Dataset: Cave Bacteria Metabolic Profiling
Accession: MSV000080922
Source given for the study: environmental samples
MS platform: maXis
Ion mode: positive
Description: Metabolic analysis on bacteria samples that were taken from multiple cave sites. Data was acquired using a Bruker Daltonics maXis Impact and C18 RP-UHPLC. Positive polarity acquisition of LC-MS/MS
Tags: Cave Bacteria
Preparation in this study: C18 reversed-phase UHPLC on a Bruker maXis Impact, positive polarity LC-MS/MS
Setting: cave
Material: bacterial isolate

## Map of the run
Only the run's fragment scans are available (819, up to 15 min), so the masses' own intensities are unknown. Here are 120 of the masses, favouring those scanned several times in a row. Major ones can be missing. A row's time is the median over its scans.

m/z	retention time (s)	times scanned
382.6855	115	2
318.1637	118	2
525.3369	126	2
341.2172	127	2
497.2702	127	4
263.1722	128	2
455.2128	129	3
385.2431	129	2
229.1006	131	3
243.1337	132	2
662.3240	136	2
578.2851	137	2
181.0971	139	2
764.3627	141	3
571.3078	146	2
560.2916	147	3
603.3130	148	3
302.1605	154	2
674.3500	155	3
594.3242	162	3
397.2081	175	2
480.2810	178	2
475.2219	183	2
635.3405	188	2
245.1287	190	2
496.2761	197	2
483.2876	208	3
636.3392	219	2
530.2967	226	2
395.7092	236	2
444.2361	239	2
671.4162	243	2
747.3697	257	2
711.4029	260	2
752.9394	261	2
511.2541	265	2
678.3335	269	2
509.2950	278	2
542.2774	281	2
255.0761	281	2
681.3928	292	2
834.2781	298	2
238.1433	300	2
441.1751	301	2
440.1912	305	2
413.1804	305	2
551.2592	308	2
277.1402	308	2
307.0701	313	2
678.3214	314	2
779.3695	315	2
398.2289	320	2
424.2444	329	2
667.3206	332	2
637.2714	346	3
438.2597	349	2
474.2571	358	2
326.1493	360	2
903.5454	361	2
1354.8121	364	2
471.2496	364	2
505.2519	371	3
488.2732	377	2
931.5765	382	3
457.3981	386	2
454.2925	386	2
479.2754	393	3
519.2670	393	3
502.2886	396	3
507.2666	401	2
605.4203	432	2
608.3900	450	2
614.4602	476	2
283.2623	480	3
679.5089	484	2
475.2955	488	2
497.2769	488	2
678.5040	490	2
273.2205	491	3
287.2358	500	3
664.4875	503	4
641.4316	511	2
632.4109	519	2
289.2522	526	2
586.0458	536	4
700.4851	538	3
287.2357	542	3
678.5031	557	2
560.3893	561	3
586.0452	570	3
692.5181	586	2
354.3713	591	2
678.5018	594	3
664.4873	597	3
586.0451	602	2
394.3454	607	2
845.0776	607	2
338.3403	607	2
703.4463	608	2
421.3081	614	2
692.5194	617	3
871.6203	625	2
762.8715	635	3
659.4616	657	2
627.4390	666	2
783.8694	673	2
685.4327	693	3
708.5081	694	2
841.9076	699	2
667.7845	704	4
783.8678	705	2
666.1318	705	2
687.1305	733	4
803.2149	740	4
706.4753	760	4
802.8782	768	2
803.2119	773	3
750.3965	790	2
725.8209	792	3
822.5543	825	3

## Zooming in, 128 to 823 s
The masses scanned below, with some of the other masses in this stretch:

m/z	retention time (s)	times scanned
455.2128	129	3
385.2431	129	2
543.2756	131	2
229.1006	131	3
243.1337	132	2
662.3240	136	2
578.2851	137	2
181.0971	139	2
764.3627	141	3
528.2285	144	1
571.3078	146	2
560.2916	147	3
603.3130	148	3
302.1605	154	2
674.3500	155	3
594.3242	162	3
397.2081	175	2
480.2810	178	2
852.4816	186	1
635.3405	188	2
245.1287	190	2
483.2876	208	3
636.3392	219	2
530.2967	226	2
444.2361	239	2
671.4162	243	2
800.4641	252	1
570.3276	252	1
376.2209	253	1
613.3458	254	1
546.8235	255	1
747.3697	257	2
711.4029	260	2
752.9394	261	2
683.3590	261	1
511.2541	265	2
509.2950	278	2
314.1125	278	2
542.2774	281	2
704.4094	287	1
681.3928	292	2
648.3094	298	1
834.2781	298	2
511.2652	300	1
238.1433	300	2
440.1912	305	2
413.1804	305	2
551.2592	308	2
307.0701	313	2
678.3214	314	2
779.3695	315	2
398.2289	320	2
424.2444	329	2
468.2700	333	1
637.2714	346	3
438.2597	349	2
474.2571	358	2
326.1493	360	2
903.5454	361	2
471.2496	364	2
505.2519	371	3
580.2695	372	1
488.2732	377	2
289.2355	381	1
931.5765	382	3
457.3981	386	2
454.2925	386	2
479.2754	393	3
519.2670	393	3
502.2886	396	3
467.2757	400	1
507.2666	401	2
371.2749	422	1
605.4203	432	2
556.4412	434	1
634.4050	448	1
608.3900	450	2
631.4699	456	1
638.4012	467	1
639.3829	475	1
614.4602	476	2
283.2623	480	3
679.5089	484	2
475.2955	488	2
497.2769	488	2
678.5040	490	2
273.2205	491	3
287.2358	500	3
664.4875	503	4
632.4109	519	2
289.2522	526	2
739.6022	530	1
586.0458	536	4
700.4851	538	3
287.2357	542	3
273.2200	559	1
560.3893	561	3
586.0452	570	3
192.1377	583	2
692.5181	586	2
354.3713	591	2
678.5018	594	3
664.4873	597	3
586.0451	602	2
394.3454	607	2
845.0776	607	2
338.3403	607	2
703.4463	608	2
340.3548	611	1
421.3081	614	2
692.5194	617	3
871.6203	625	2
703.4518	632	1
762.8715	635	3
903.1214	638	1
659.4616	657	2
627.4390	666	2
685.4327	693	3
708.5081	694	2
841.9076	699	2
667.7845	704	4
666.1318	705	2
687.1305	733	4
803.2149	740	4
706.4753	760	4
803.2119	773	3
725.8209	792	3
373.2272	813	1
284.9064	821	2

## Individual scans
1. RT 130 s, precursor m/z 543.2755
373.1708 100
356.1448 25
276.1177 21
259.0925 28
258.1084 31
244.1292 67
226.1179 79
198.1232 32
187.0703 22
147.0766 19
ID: Likely formula C23H38N6O9 ([M+H]+, ion C23H39N6O9+).
Fragment ions:
147.0766 C5H11N2O3+
187.0703 C7H11N2O4+
198.1232 C9H16N3O2+
226.1179 C10H16N3O3+
244.1292 C10H18N3O4+
258.1084 C10H16N3O5+

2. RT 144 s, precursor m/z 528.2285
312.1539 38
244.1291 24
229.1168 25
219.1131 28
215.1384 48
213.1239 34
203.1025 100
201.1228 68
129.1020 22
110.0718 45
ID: Ion formula probably C22H34N5O10+. This scan alone may not settle the call.
Fragment ions:
110.0718 C5H8N3+
129.1020 C6H13N2O+
201.1228 C9H17N2O3+
203.1025 C8H15N2O4+
213.1239 C10H17N2O3+
215.1384 C10H19N2O3+
219.1131 C12H15N2O2+
244.1291 C10H18N3O4+

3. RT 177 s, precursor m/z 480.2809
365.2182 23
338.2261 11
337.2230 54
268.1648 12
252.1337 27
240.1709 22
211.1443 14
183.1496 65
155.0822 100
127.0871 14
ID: Tentatively CCC(C)C(NC(=O)C1CCCN1C(=O)CNC(=O)C1CCCN1)C(=O)N1CCCC1C(=O)O or a related isomer (C23H37N5O6, [M+H]+). Class: Polypeptides.
Fragment ions:
127.0871 C6H11N2O+
155.0822 C7H11N2O2+
183.1496 C10H19N2O+
211.1443 C11H19N2O2+
240.1709 C12H22N3O2+
252.1337 C12H18N3O3+
337.2230 C17H29N4O3+
365.2182 C18H29N4O4+

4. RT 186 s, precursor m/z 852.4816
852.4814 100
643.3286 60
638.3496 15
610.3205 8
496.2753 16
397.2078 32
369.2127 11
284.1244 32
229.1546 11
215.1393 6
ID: Ion formula probably C39H66N9O12+.
Fragment ions:
215.1393 C10H19N2O3+
852.4814 precursor

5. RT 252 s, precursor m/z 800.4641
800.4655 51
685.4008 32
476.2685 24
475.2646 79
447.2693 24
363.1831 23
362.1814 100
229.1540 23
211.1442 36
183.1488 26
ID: Likely formula C40H61N7O10 ([M+H]+, ion C40H62N7O10+). This scan alone may not settle the call.
Fragment ions:
183.1488 C10H19N2O+
211.1442 C11H19N2O2+
229.1540 C11H21N2O3+
800.4655 precursor

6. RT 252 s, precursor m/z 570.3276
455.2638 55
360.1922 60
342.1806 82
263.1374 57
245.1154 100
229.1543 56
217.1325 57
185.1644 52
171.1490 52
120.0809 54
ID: Likely formula C30H43N5O6 ([M+H]+, ion C30H44N5O6+). Class: Polypeptides. This scan alone may not settle the call.
Candidates for C30H43N5O6 [M+H]+, with the chance of each:
CC(C)CC(N)C(=O)N1CCCC1C(=O)N1CCCC1C(=O)N1CCCC1C(=O)NC(Cc1ccccc1)C(=O)O 19%
CCC(C)C(NC(=O)C1CCCN1)C(=O)N1CCCC1C(=O)N1CCCC1C(=O)NC(Cc1ccccc1)C(=O)O (in silico) 4%
not listed 77%
Fragment ions:
120.0809 C8H10N+
171.1490 C9H19N2O+
185.1644 C10H21N2O+
217.1325 C13H17N2O+
229.1543 C11H21N2O3+
455.2638 C25H35N4O4+

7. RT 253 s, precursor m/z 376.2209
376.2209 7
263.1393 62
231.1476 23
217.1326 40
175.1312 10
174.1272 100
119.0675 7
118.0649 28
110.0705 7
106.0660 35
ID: Ion formula probably C20H30N3O4+. This scan alone may not settle the call.
Fragment ions:
106.0660 C7H8N+
110.0705 C5H8N3+
118.0649 C8H8N+
174.1272 C12H16N+
217.1326 C13H17N2O+
231.1476 C14H19N2O+
263.1393 C14H19N2O3+
376.2209 precursor

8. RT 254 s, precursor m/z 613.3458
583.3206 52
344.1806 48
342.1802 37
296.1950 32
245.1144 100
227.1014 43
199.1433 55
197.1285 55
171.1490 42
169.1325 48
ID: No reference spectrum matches. No formula scored well.

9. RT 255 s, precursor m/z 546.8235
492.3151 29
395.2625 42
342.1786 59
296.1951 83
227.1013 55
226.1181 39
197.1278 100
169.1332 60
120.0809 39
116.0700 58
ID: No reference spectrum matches. No formula scored well. By mass alone: 116.0700 C5H10NO2+.

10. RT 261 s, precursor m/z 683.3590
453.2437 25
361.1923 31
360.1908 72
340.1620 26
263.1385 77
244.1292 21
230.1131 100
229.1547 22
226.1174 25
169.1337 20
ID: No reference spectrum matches. No formula scored well.

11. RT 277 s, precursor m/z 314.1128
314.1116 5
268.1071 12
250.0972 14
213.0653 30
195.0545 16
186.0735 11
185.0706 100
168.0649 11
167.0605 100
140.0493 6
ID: [M+H]+ of C16H15N3O4; best candidate, uncertain: CC(O)C(NC(=O)c1cc2c(cn1)[nH]c1ccccc12)C(=O)O.
Candidates for C16H15N3O4 [M+H]+, with the chance of each:
CC(O)C(NC(=O)c1cc2c(cn1)[nH]c1ccccc12)C(=O)O 61%
CC(O)C(NC(=O)c1nccc2c1[nH]c1ccccc12)C(=O)O (in silico) 4%
not listed 35%
Fragment ions:
140.0493 C10H6N+
167.0605 C11H7N2+
185.0706 C11H9N2O+
195.0545 C12H7N2O+
213.0653 C12H9N2O2+
250.0972 C15H12N3O+ (CH2O2 + H2O lost)
268.1071 C15H14N3O2+ (CH2O2 lost)
314.1116 precursor

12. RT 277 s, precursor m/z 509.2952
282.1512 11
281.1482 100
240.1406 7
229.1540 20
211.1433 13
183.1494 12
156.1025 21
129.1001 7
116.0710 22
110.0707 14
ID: Likely formula C25H40N4O7 ([M+H]+, ion C25H41N4O7+). Class: Polypeptides. This scan alone may not settle the call.
Fragment ions:
110.0707 C5H8N3+
116.0710 C5H10NO2+
156.1025 C8H14NO2+
183.1494 C10H19N2O+
211.1433 C11H19N2O2+
229.1540 C11H21N2O3+
240.1406 C16H18NO+

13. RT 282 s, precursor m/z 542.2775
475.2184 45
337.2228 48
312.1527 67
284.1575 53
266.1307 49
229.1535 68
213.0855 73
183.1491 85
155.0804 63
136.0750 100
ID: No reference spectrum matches. Candidate ion formulas, none certain: C31H41KN3O3+, score 0.65. Top candidate: [M+K]+ of C31H41N3O3. Under C31H41KN3O3+: fragment formulas: 475.2184 C30H32KN2O+, 337.2228 C17H34KN2O2+, 312.1527 C21H18N3+, 229.1535 C11H21N2O3+, 183.1491 C10H19N2O+, 155.0804 C7H11N2O2+, 136.0750 C8H10NO+.

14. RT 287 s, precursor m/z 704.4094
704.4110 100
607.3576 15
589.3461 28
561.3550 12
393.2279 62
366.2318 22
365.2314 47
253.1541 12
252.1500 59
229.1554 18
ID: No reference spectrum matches. No formula scored well.

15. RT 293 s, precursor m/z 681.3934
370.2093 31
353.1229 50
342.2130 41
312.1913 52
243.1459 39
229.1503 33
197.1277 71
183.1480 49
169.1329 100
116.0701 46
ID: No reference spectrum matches. No formula scored well. By mass alone: 116.0701 C5H10NO2+.

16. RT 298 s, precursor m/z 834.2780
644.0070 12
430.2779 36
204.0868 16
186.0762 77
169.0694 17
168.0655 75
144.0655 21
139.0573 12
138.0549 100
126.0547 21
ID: Tentatively UDP-3-O-[(3R)-3-hydroxytetradecanoyl]-N-acetyl-glucosamine, CCCCCCCCCCCC(O)CC(=O)OC1C(O)C(CO)OC(OP(=O)(O)OP(=O)(O)OCC2OC(n3ccc(=O)[nH]c3=O)C(O)C2O)C1NC(C)=O or a related isomer (C31H53N3O19P2, [M+H]+).
Fragment ions:
126.0547 C6H8NO2+
138.0549 C7H8NO2+
144.0655 C6H10NO3+
168.0655 C8H10NO3+
186.0762 C8H12NO4+
204.0868 C8H14NO5+

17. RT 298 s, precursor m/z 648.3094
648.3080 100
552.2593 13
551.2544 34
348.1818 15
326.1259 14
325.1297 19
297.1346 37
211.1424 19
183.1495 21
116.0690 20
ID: Likely formula C31H43N7O7 ([M+Na]+, ion C31H43N7NaO7+). This ion alone may not settle the call.
Fragment ions:
183.1495 C10H19N2O+
648.3080 precursor

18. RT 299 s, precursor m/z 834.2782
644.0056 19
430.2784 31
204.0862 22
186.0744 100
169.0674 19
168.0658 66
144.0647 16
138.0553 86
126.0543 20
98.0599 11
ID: Likely formula C31H53N3O19P2 ([M+H]+, ion C31H54N3O19P2+).
Candidates for C31H53N3O19P2 [M+H]+, with the chance of each:
UDP-3-O-[(3R)-3-hydroxytetradecanoyl]-N-acetyl-glucosamine, CCCCCCCCCCCC(O)CC(=O)OC1C(O)C(CO)OC(OP(=O)(O)OP(=O)(O)OCC2OC(n3ccc(=O)[nH]c3=O)C(O)C2O)C1NC(C)=O 53%
CCCCCCCCCCCC(O)CC(=O)OC1C(O)C(CO)OC(OP(=O)(OCC2OC(n3ccc(=O)[nH]c3=O)C(O)C2O)OP(=O)(O)O)C1NC(C)=O 7%
not listed 40%
Fragment ions:
98.0599 C5H8NO+
126.0543 C6H8NO2+
138.0553 C7H8NO2+
144.0647 C6H10NO3+
168.0658 C8H10NO3+
204.0862 C8H14NO5+

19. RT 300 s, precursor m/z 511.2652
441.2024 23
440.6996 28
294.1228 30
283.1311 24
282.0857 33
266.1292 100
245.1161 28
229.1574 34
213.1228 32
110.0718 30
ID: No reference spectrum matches. No formula scored well.

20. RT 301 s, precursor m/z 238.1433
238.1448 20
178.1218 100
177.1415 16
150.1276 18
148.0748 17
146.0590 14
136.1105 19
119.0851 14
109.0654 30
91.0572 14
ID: Ion formula probably C13H20NO3+.
Fragment ions:
109.0654 C7H9O+
119.0851 C9H11+
136.1105 C9H14N+
148.0748 C9H10NO+ (C4H10O2 lost)
150.1276 C10H16N+ (C3H4O3 lost)
178.1218 C11H16NO+ (C2H4O2 lost)
238.1448 precursor

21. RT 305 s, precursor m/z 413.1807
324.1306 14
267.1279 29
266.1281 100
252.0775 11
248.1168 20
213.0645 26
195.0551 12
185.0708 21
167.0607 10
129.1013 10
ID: Likely CC(C)C(NC(=O)c1cc2c(cn1)[nH]c1ccccc12)C(=O)NC(C(=O)O)C(C)O or a close isomer (C21H24N4O5, [M+H]+).
Fragment ions:
129.1013 C6H13N2O+
167.0607 C11H7N2+
185.0708 C11H9N2O+
195.0551 C12H7N2O+
248.1168 C16H14N3+
252.0775 C14H10N3O2+
266.1281 C16H16N3O+

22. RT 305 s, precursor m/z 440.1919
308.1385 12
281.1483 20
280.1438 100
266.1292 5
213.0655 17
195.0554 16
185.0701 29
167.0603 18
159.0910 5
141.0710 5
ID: Likely formula C22H25N5O5 ([M+H]+, ion C22H26N5O5+).
Candidates for C22H25N5O5 [M+H]+, with the chance of each:
CC(C)CC(NC(=O)c1cc2c(cn1)[nH]c1ccccc12)C(=O)NC(CC(N)=O)C(=O)O (in silico) 18%
not listed 82%
Fragment ions:
141.0710 C11H9+
159.0910 C10H11N2+
167.0603 C11H7N2+
185.0701 C11H9N2O+
195.0554 C12H7N2O+
213.0655 C12H9N2O2+
266.1292 C16H16N3O+

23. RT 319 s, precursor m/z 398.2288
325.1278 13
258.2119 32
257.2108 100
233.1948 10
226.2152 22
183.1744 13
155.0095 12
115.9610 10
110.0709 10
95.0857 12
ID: A weak lead: LPE 12:0, C17H36NO7P, [M+H]+.
Fragment ions:
95.0857 C7H11+
155.0095 C3H8O5P+
183.1744 C12H23O+
226.2152 C14H28NO+
257.2108 C15H29O3+

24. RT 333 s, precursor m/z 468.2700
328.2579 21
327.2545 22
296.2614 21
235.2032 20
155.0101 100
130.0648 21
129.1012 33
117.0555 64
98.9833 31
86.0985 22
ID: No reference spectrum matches. Candidate ion formulas, none certain: C23H38N3O7+, score 0.09. Mass differences fit C2H8NO4P to 327.2545.

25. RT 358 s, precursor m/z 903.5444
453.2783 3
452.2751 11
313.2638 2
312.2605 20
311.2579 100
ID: Ion formula probably C42H85N2O14P2+. Class: Glycerophospholipids.

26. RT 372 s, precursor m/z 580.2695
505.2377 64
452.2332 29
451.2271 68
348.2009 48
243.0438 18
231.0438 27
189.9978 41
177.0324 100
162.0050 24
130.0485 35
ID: Likely formula C25H45N3O8S2 ([M+H]+, ion C25H46N3O8S2+). Class: Carboxylic acids and derivatives.
Fragment ions:
130.0485 C5H8NO3+
505.2377 C23H41N2O6S2+ (C2H5NO2 lost)

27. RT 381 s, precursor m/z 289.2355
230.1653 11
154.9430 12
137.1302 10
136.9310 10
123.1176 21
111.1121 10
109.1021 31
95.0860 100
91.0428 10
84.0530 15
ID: Ion formula probably C16H33O4+. This ion alone may not settle the call.
Fragment ions:
95.0860 C7H11+
109.1021 C8H13+
123.1176 C9H15+

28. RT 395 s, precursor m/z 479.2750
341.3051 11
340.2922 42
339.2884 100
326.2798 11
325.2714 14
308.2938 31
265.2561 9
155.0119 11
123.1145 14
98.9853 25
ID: Likely formula C23H43O8P ([M+H]+, ion C23H44O8P+). Class: Glycerophospholipids. This scan alone may not settle the call.
Fragment ions:
98.9853 H4O4P+
325.2714 C20H37O3+
339.2884 C21H39O3+
341.3051 C21H41O3+

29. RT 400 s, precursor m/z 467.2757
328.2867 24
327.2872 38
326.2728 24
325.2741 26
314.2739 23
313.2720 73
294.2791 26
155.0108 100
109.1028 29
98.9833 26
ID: Ion formula probably C22H44O8P+. This scan alone may not settle the call.
Fragment ions:
98.9833 H4O4P+
109.1028 C8H13+
155.0108 C3H8O5P+
313.2720 C19H37O3+
325.2741 C20H37O3+
327.2872 C20H39O3+

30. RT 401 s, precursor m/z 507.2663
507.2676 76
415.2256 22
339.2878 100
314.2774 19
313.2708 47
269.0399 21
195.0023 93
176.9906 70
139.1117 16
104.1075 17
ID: Likely the lipid LPG 16:0 (C22H45O9P, [M+Na]+). This scan alone may not settle the call.
Fragment ions:
139.1117 C9H15O+
195.0023 C3H9NaO6P+
313.2708 C19H37O3+
507.2676 precursor

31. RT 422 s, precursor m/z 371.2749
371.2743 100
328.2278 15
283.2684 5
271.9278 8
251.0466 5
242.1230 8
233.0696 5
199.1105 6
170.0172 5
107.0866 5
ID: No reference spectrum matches. No formula scored well. By mass alone: 107.0866 C8H11+.

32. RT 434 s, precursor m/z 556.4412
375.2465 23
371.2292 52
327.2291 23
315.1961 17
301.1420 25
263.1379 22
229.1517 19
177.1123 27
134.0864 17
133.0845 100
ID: Ion formula probably C28H62NO9+.

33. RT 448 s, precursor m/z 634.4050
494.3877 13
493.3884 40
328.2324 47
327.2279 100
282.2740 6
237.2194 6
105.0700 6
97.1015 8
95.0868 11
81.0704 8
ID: Ion formula probably C32H61NO9P+.
Fragment ions:
81.0704 C6H9+
95.0868 C7H11+
97.1015 C7H13+
105.0700 C8H9+
237.2194 C16H29O+
327.2279 C15H36O5P+
493.3884 C30H53O5+
494.3877 C29H52NO5+

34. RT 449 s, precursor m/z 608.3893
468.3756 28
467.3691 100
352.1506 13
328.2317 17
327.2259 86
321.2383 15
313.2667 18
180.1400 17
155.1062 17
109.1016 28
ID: Likely the lipid PE 25:1;O (C30H58NO9P, [M+H]+).
Fragment ions:
109.1016 C8H13+
155.1062 C9H15O2+
180.1400 C11H18NO+
352.1506 C14H27NO7P+

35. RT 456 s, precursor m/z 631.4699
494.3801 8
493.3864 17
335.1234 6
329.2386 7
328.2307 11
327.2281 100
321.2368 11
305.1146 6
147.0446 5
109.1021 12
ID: Ion formula probably C40H64NaO4+. This scan alone may not settle the call.
Fragment ions:
109.1021 C8H13+
147.0446 C9H7O2+
321.2368 C18H34NaO3+
327.2281 C20H32NaO2+
335.1234 C19H20NaO4+
493.3864 C37H49+

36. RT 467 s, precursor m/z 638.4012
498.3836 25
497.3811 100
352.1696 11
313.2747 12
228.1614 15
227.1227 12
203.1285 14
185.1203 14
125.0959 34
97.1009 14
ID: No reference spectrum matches. No formula scored well. Mass differences fit C2H8NO4P to 497.3811. By mass alone: 97.1009 C7H13+.

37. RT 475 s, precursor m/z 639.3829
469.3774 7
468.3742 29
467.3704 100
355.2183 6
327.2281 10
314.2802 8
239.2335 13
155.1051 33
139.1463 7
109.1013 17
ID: Ion formula probably C31H60O11P+.
Fragment ions:
109.1013 C8H13+
155.1051 C9H15O2+
327.2281 C15H36O5P+

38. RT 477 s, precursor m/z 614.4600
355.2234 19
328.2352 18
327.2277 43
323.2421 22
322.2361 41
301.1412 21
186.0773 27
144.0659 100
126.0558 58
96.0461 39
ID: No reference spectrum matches. No formula scored well. By mass alone: 96.0461 C5H6NO+.

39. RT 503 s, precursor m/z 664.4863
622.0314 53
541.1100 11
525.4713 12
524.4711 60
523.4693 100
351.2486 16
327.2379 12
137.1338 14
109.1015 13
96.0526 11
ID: Likely formula C35H70NO8P ([M+H]+, ion C35H71NO8P+). Class: Glycerophospholipids.
Fragment ions:
109.1015 C8H13+
137.1338 C10H17+
523.4693 C33H63O4+
524.4711 C32H62NO4+

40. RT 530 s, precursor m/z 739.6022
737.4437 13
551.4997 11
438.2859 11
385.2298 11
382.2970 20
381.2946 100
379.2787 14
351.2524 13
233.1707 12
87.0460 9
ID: Ion formula probably C42H84NaO8+. This scan alone may not settle the call.
Fragment ions:
379.2787 C21H40NaO4+
381.2946 C21H42NaO4+

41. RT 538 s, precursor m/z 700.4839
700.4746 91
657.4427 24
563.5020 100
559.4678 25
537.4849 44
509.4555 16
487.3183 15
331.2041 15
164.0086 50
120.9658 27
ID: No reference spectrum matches. No formula scored well. Mass differences fit C2H8NO4P to 559.4678.

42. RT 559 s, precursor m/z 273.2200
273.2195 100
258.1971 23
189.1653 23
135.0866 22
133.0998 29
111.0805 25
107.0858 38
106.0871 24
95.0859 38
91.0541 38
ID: Ion formula probably C19H29O+.

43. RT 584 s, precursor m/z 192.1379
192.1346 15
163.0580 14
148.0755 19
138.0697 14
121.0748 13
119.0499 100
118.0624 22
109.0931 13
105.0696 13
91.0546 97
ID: [M+H]+ of C12H17NO; best candidate, uncertain: DEET, CCN(CC)C(=O)c1cccc(C)c1. Class: Benzene and substituted derivatives.
Candidates for C12H17NO [M+H]+, with the chance of each:
DEET, CCN(CC)C(=O)c1cccc(C)c1 57%
N,N-diethyl-4-methylbenzamide, CCN(CC)C(=O)c1ccc(C)cc1 3%
not listed 40%
Fragment ions:
91.0546 C7H7+
105.0696 C8H9+ (C4H9NO lost)
119.0499 C8H7O+ (C4H11N lost)
148.0755 C9H10NO+ (C3H8 lost)

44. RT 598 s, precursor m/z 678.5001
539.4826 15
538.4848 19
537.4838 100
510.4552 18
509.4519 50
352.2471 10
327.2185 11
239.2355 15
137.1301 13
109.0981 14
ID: Likely formula C36H72NO8P ([M+H]+, ion C36H73NO8P+).
Fragment ions:
239.2355 C16H31O+
327.2185 C18H31O5+
352.2471 C20H34NO4+

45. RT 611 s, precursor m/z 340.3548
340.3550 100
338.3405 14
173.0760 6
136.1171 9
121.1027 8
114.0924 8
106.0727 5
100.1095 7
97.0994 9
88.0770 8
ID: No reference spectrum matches. No formula scored well. By mass alone: 121.1027 C9H13+, 97.0994 C7H13+, 88.0770 C4H10NO+.

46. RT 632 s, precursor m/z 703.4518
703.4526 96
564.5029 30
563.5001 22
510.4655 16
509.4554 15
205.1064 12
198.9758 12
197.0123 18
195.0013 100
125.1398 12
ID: Ion formula probably C35H69NaO10P+.
Fragment ions:
205.1064 C9H17O5+
563.5001 C34H68NaO4+
703.4526 precursor

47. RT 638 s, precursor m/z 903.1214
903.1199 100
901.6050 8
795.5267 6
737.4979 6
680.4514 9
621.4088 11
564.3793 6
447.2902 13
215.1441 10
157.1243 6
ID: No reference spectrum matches. No formula scored well. By mass alone: 157.1243 C9H17O2+.

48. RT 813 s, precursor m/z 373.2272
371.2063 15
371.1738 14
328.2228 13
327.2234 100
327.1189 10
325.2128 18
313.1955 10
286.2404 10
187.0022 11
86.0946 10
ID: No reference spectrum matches. No formula scored well. Mass differences fit CH2O2 to 327.2234. By mass alone: 86.0946 C5H12N+.

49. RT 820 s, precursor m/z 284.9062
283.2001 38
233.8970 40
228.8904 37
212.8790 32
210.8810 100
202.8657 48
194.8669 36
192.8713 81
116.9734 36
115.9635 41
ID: Likely inorganic or metal-containing ion. This scan alone may not settle the call.

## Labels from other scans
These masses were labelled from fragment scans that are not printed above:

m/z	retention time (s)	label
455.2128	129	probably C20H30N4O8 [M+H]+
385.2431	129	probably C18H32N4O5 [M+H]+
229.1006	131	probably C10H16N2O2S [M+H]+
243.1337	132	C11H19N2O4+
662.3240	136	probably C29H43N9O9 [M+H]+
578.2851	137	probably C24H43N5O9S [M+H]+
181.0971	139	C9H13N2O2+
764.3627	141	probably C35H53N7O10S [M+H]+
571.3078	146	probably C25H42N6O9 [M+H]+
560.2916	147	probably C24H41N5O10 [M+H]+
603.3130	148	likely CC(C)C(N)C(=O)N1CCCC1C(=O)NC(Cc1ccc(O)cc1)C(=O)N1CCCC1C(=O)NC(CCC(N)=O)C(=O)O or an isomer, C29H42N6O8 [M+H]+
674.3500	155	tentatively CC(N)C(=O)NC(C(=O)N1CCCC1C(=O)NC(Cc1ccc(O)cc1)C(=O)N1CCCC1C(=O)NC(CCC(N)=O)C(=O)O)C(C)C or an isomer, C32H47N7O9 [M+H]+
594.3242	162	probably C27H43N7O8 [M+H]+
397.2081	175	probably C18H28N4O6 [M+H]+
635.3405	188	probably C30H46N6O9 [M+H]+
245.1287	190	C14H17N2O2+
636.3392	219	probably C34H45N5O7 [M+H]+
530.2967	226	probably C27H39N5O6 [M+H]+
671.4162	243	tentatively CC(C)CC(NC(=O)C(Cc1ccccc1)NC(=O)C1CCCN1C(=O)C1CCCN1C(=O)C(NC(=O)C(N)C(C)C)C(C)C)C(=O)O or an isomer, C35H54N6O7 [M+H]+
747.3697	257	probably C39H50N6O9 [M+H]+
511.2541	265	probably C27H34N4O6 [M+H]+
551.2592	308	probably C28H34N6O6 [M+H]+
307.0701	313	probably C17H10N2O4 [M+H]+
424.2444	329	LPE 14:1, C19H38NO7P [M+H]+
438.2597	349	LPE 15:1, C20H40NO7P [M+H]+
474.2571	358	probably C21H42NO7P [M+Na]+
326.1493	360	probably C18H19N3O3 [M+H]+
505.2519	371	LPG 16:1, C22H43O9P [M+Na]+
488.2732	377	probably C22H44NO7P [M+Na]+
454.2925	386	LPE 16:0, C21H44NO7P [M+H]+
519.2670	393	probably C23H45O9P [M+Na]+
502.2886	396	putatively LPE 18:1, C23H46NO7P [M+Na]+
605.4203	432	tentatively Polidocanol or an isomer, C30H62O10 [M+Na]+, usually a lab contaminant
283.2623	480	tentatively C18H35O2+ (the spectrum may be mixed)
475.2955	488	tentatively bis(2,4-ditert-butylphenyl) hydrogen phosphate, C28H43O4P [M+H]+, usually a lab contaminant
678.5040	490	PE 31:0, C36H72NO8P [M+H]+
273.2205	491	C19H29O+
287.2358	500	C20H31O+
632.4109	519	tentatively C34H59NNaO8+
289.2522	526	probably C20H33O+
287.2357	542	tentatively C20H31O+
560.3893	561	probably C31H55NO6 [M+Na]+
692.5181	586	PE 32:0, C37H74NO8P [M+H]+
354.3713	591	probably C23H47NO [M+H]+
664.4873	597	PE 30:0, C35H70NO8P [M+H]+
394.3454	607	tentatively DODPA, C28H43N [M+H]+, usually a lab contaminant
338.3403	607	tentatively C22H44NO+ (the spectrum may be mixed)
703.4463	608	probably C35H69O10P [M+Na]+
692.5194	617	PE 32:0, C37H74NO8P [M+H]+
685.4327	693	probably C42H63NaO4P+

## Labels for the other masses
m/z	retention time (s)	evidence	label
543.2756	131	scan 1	probably C23H38N6O9 [M+H]+
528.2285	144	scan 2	tentatively C22H34N5O10+
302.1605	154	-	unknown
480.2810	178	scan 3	tentatively CCC(C)C(NC(=O)C1CCCN1C(=O)CNC(=O)C1CCCN1)C(=O)N1CCCC1C(=O)O or an isomer, C23H37N5O6 [M+H]+
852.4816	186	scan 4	tentatively C39H66N9O12+
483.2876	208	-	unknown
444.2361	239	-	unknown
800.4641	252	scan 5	probably C40H61N7O10 [M+H]+
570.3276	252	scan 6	probably C30H43N5O6 [M+H]+
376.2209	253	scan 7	tentatively C20H30N3O4+
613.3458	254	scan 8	unknown
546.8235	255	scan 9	unknown
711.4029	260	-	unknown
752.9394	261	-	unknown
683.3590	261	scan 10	unknown
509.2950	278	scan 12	probably C25H40N4O7 [M+H]+
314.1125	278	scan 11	tentatively CC(O)C(NC(=O)c1cc2c(cn1)[nH]c1ccccc12)C(=O)O, C16H15N3O4 [M+H]+
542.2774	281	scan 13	unknown
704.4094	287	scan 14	unknown
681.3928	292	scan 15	unknown
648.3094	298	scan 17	probably C31H43N7O7 [M+Na]+
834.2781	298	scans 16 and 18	tentatively UDP-3-O-[(3R)-3-hydroxytetradecanoyl]-N-acetyl-glucosamine or an isomer, C31H53N3O19P2 [M+H]+
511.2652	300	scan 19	unknown
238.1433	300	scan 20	tentatively C13H20NO3+
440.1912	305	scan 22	probably C22H25N5O5 [M+H]+
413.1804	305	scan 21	likely CC(C)C(NC(=O)c1cc2c(cn1)[nH]c1ccccc12)C(=O)NC(C(=O)O)C(C)O or an isomer, C21H24N4O5 [M+H]+
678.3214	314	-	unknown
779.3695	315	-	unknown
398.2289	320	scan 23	tentatively LPE 12:0, C17H36NO7P [M+H]+, often an added standard
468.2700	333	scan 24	unknown
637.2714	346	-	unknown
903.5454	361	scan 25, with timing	probably [2M+H]+ of the molecule that gives 474.2571 (C21H42NO7P)
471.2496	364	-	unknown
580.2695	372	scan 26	probably C25H45N3O8S2 [M+H]+
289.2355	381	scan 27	tentatively C16H33O4+
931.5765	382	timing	probably [2M+H]+ of the molecule that gives 488.2732 (C22H44NO7P)
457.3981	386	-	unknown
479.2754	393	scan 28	probably C23H43O8P [M+H]+
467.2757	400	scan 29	tentatively C22H44O8P+
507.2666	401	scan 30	likely LPG 16:0, C22H45O9P [M+Na]+
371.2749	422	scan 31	unknown
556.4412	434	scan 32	tentatively C28H62NO9+
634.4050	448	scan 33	tentatively C32H61NO9P+
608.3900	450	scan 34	likely PE 25:1;O, C30H58NO9P [M+H]+
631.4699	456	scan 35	tentatively C40H64NaO4+
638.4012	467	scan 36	unknown
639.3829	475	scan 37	tentatively C31H60O11P+
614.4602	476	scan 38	unknown
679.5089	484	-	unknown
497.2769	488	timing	probably [M+Na]+ of the molecule that gives 475.2955 (C28H43O4P), usually a lab contaminant
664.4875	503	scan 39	probably C35H70NO8P [M+H]+
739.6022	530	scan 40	tentatively C42H84NaO8+
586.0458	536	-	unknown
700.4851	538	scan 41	unknown
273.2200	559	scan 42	tentatively C19H29O+
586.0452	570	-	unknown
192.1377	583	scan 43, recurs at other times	tentatively DEET, C12H17NO [M+H]+ (perhaps background, or a peak's tail)
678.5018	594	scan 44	probably C36H72NO8P [M+H]+
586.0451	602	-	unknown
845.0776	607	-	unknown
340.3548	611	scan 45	unknown
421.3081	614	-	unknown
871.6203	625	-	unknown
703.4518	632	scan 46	tentatively C35H69NaO10P+
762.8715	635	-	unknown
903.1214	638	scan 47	unknown
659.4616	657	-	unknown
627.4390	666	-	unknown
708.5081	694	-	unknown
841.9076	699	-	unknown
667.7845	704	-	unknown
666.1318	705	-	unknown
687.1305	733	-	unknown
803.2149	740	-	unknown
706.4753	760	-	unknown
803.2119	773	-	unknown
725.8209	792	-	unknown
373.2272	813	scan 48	unknown
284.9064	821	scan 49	probably an inorganic or metal-containing ion

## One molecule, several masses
- At 358 s, 2 masses probably come from one molecule, C21H42NO7P: 474.2571 [M+Na]+ and 903.5454 [2M+H]+.
- At 377 s, 2 masses probably come from one molecule, C22H44NO7P: 488.2732 [M+Na]+ and 931.5765 [2M+H]+.
- At 488 s, 2 masses probably come from one molecule, tentatively bis(2,4-ditert-butylphenyl) hydrogen phosphate (C28H43O4P), usually a lab contaminant: 475.2955 [M+H]+ and 497.2769 [M+Na]+.